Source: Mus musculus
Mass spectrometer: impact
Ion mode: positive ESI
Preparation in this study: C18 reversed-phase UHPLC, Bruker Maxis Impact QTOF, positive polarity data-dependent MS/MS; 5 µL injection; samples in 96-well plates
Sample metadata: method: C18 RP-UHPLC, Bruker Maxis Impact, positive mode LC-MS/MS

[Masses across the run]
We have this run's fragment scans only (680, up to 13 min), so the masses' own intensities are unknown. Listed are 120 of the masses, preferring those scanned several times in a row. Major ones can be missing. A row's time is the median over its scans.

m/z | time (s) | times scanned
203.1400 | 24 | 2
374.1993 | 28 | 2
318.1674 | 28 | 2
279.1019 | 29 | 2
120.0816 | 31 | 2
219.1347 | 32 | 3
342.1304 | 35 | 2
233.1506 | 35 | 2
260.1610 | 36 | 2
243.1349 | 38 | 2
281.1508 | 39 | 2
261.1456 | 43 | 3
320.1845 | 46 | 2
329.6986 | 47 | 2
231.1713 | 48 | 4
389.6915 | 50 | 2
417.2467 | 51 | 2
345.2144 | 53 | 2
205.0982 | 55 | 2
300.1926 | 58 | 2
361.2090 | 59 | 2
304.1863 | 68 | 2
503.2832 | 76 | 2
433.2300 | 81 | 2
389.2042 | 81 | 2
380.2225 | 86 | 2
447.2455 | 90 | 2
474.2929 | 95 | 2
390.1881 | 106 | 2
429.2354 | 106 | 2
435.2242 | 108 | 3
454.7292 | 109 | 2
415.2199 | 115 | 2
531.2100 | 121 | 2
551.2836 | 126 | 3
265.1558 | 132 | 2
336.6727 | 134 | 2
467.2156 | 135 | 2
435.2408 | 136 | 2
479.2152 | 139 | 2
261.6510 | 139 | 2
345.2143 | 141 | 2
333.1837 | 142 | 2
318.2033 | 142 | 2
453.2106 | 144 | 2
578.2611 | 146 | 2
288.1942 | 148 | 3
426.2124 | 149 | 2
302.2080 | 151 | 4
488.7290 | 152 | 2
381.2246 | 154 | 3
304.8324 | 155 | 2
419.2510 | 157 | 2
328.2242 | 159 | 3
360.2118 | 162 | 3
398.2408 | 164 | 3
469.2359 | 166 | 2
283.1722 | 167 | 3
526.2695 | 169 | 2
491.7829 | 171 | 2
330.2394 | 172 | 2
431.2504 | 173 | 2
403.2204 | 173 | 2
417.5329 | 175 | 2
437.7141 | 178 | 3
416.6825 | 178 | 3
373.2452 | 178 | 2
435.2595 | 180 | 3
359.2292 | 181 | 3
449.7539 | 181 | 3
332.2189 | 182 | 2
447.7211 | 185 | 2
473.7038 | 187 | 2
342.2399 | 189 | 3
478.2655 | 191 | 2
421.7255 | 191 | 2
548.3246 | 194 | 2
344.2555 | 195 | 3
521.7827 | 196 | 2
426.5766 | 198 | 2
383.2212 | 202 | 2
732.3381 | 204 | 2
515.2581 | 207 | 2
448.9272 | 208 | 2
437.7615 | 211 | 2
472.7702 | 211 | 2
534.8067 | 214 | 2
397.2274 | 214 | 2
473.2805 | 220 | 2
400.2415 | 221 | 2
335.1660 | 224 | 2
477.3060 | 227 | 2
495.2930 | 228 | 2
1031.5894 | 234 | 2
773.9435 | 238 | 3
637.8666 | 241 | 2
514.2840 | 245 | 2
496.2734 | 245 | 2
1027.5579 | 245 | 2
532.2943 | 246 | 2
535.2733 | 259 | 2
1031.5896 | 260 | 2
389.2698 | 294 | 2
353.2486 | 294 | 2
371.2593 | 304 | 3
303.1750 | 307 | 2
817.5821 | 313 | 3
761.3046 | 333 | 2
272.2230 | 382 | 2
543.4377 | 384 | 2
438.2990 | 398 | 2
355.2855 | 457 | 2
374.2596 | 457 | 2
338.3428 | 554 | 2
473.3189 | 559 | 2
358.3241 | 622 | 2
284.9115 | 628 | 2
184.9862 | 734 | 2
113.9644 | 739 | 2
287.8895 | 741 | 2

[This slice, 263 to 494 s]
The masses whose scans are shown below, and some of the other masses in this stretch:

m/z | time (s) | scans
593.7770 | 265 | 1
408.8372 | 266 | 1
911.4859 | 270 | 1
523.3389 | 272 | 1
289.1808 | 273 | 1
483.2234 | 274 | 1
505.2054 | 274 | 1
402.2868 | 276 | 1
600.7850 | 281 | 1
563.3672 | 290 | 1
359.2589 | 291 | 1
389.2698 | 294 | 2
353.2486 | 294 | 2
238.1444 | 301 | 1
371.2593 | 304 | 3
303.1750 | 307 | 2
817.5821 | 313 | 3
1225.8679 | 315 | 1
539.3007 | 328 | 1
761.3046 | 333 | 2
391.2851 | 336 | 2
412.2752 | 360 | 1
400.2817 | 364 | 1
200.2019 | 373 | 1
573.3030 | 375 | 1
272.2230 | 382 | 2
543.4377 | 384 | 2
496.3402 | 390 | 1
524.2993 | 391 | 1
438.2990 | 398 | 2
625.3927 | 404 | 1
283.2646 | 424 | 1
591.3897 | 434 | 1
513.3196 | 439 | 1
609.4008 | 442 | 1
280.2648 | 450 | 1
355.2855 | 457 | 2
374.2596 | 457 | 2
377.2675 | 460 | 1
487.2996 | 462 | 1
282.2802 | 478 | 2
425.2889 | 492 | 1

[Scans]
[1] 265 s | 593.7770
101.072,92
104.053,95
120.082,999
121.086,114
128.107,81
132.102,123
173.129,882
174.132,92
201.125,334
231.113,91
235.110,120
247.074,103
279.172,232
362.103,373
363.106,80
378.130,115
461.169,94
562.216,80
By mass alone: 173.129 C8H17N2O2+, 101.072 C4H9N2O+. Formula: undetermined. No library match.

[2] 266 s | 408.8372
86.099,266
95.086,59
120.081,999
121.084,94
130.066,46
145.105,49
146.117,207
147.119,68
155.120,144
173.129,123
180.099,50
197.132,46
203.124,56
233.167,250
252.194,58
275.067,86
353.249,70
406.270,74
By mass alone: 95.086 C7H11+. Formula: undetermined. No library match.

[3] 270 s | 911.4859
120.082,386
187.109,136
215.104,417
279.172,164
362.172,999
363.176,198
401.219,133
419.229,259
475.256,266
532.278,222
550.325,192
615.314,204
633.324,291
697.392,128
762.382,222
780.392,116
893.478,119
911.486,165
Likely formula C45H66N8O12 ([M+H]+, ion C45H67N8O12+).
Peaks: 187.109 C8H15N2O3+; 215.104 C9H15N2O4+; 279.172 C15H23N2O3+; 362.172 C18H24N3O5+; 633.324 C25H45N8O11+; 762.382 C36H54N6O12+•; 893.478 C45H65N8O11+; 911.486 C45H67N8O12+ precursor

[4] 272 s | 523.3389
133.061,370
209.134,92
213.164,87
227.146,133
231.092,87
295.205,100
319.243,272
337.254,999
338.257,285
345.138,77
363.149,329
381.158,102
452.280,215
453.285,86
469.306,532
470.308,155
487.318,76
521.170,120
Composition C28H47N2O7+; not identified further.

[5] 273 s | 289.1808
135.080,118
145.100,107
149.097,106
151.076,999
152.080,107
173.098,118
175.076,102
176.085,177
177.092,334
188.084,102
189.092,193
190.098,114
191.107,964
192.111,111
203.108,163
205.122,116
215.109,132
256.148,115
Likely formula C18H24O3 ([M+H]+, ion C18H25O3+).
Peaks: 149.097 C10H13O+; 151.076 C9H11O2+; 173.098 C12H13O+; 175.076 C11H11O2+; 176.085 C11H12O2+•; 177.092 C11H13O2+; 188.084 C12H12O2+•; 189.092 C12H13O2+; 191.107 C12H15O2+; 203.108 C13H15O2+; 215.109 C14H15O2+; 256.148 C17H20O2+•

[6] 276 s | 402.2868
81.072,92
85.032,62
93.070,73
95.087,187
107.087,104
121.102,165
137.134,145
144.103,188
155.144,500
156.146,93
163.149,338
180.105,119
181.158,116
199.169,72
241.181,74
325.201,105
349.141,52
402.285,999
Likely formula C21H39NO6 ([M+H]+, ion C21H40NO6+).
Peaks: 93.070 C7H9+; 95.087 C7H11+; 121.102 C9H13+; 137.134 C10H17+; 144.103 C7H14NO2+; 155.144 C10H19O+; 163.149 C12H19+; 241.181 C14H25O3+; 402.285 C21H40NO6+ precursor

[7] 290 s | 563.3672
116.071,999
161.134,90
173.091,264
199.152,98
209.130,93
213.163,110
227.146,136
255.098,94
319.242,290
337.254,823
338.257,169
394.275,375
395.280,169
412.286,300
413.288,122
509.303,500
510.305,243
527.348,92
By mass alone: 161.134 C12H17+, 116.071 C5H10NO2+. Formula: undetermined. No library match.

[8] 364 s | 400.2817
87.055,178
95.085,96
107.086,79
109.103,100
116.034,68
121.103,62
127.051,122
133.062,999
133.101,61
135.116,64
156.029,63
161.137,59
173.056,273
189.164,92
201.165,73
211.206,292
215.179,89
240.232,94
Tentatively CCCCCCCCCCCCCC(=O)NCC(=O)NC(CC(N)=O)C(=O)O or a related isomer (C20H37N3O5, [M+H]+).
Peaks: 87.055 C3H7N2O+; 107.086 C8H11+; 116.034 C4H6NO3+; 127.051 C5H7N2O2+; 133.062 C4H9N2O3+; 133.101 C10H13+; 156.029 C6H6NO4+; 173.056 C6H9N2O4+; 201.165 C15H21+; 211.206 C14H27O+

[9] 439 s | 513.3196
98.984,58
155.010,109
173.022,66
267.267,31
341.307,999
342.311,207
Likely the lipid LPG 18:0 (C24H49O9P, [M+H]+).
Peaks: 98.984 H4O4P+; 155.010 C3H8O5P+; 173.022 C3H10O6P+; 341.307 C21H41O3+

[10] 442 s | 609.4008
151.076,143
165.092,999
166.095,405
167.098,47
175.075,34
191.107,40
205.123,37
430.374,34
Likely formula C34H56O9 ([M+H]+, ion C34H57O9+). Class: Prenol lipids.
Peaks: 151.076 C9H11O2+; 165.092 C10H13O2+; 191.107 C12H15O2+

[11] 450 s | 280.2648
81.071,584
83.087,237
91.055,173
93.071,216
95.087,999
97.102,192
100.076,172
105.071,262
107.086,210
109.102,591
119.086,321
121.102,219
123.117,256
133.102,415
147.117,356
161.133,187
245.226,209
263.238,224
Tentatively the lipid FA 18:2 amide (C18H33NO, [M+H]+).
Peaks: 81.071 C6H9+; 91.055 C7H7+; 93.071 C7H9+; 95.087 C7H11+; 97.102 C7H13+; 100.076 C5H10NO+; 105.071 C8H9+; 107.086 C8H11+; 109.102 C8H13+; 119.086 C9H11+; 121.102 C9H13+; 123.117 C9H15+; 133.102 C10H13+; 147.117 C11H15+; 263.238 C18H31O+

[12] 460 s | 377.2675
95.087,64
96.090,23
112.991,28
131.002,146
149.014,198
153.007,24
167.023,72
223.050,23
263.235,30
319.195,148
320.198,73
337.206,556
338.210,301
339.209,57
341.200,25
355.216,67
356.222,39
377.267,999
Composition C21H38NaO4+; not identified further. Another ion of the same compound would help confirm this. Some main peaks are unassigned, so the spectrum may be mixed.

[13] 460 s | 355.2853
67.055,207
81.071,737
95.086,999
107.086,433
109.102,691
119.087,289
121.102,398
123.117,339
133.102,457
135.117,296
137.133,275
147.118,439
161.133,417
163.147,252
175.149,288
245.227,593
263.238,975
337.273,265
Likely formula C21H38O4 ([M+H]+, ion C21H39O4+).
Peaks: 67.055 C5H7+; 95.086 C7H11+; 107.086 C8H11+; 109.102 C8H13+; 119.087 C9H11+; 121.102 C9H13+; 123.117 C9H15+; 133.102 C10H13+; 135.117 C10H15+; 137.133 C10H17+; 147.118 C11H15+; 161.133 C12H17+; 175.149 C13H19+; 245.227 C18H29+; 263.238 C18H31O+

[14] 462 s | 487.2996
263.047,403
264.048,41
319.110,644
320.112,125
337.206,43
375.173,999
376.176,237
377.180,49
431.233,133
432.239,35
Tentatively CC(C)(C)c1cc2c(c(C(C)(C)C)c1)OP(=O)(O)Oc1c(cc(C(C)(C)C)cc1C(C)(C)C)C2 (C29H43O4P, [M+H]+).
Peaks: 263.047 C13H12O4P+; 319.110 C17H20O4P+; 375.173 C21H28O4P+
Candidates for C29H43O4P [M+H]+, with the chance of each: 53% CC(C)(C)c1cc2c(c(C(C)(C)C)c1)OP(=O)(O)Oc1c(cc(C(C)(C)C)cc1C(C)(C)C)C2; 4% CC(C)(C)c1ccc2c(C(C)(C)C)c1Cc1c(C(C)(C)C)ccc(c1C(C)(C)C)OP(=O)(O)O2; 4% COP1(=O)Oc2c(cc(C(C)(C)C)cc2C(C)(C)C)-c2cc(C(C)(C)C)cc(C(C)(C)C)c2O1; 4% CC(C)(C)c1cc2c(c(C(C)(C)C)c1)Cc1c(cc(C(C)(C)C)cc1C(C)(C)C)OP(=O)(O)O2; 35% not listed

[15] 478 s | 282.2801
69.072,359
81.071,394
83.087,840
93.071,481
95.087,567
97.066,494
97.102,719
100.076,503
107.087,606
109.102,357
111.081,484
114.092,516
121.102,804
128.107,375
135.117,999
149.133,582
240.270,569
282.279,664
Tentatively the lipid FA 18:1 amide (C18H35NO, [M+H]+).
Peaks: 83.087 C6H11+; 95.087 C7H11+; 97.066 C6H9O+; 97.102 C7H13+; 100.076 C5H10NO+; 107.087 C8H11+; 109.102 C8H13+; 111.081 C7H11O+; 114.092 C6H12NO+; 121.102 C9H13+; 128.107 C7H14NO+; 135.117 C10H15+; 149.133 C11H17+; 240.270 C16H34N+; 282.279 C18H36NO+ precursor

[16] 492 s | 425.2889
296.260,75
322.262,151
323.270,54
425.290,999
Best ion formula, uncertain: C22H42NaO6+. Another ion of the same compound would help confirm this.

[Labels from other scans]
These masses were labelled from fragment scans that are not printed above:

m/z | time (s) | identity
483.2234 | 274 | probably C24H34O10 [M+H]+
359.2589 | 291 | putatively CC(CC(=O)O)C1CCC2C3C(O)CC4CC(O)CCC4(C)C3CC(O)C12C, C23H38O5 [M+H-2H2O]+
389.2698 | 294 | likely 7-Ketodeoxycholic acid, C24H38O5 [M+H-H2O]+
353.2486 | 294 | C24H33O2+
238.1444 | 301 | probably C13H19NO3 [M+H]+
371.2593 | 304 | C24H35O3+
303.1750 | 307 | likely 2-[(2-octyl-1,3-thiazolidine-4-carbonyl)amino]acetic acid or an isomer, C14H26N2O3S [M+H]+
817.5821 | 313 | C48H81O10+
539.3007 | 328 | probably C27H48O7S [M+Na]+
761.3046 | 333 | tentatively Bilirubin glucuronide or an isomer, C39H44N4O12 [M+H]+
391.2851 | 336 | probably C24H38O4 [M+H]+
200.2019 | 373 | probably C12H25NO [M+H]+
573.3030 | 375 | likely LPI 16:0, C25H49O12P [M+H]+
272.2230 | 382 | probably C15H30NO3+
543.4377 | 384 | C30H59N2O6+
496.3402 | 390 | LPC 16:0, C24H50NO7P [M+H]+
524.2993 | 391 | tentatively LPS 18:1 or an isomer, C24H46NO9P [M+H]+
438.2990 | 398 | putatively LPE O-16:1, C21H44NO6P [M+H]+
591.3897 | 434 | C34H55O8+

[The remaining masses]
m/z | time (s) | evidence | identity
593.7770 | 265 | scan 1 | unassigned
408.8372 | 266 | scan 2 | unassigned
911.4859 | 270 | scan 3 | probably C45H66N8O12 [M+H]+
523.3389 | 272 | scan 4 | probably C28H47N2O7+
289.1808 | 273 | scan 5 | probably C18H24O3 [M+H]+
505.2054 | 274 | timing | probably [M+Na]+ of the molecule that gives 483.2234 (C24H34O10)
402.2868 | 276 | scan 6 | probably C21H39NO6 [M+H]+
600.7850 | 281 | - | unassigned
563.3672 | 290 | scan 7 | unassigned
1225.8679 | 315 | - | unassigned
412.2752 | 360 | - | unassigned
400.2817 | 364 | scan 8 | tentatively CCCCCCCCCCCCCC(=O)NCC(=O)NC(CC(N)=O)C(=O)O or an isomer, C20H37N3O5 [M+H]+
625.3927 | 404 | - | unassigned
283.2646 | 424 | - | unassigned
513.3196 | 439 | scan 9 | likely LPG 18:0, C24H49O9P [M+H]+
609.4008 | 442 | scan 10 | probably C34H56O9 [M+H]+
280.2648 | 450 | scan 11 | tentatively FA 18:2 amide, C18H33NO [M+H]+
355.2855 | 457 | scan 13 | probably C21H38O4 [M+H]+
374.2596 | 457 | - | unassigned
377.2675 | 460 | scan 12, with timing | probably [M+Na]+ of the molecule that gives 355.2855 (C21H38O4)
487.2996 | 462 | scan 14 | tentatively CC(C)(C)c1cc2c(c(C(C)(C)C)c1)OP(=O)(O)Oc1c(cc(C(C)(C)C)cc1C(C)(C)C)C2, C29H43O4P [M+H]+, usually a lab contaminant
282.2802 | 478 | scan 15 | tentatively FA 18:1 amide, C18H35NO [M+H]+, usually a lab contaminant
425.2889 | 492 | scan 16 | tentatively C22H42NaO6+

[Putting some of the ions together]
- At 274 s, 2 masses probably come from one molecule, C24H34O10: 483.2234 [M+H]+ and 505.2054 [M+Na]+.
- At 457 s, 2 masses probably come from one molecule, C21H38O4: 355.2855 [M+H]+ and 377.2675 [M+Na]+.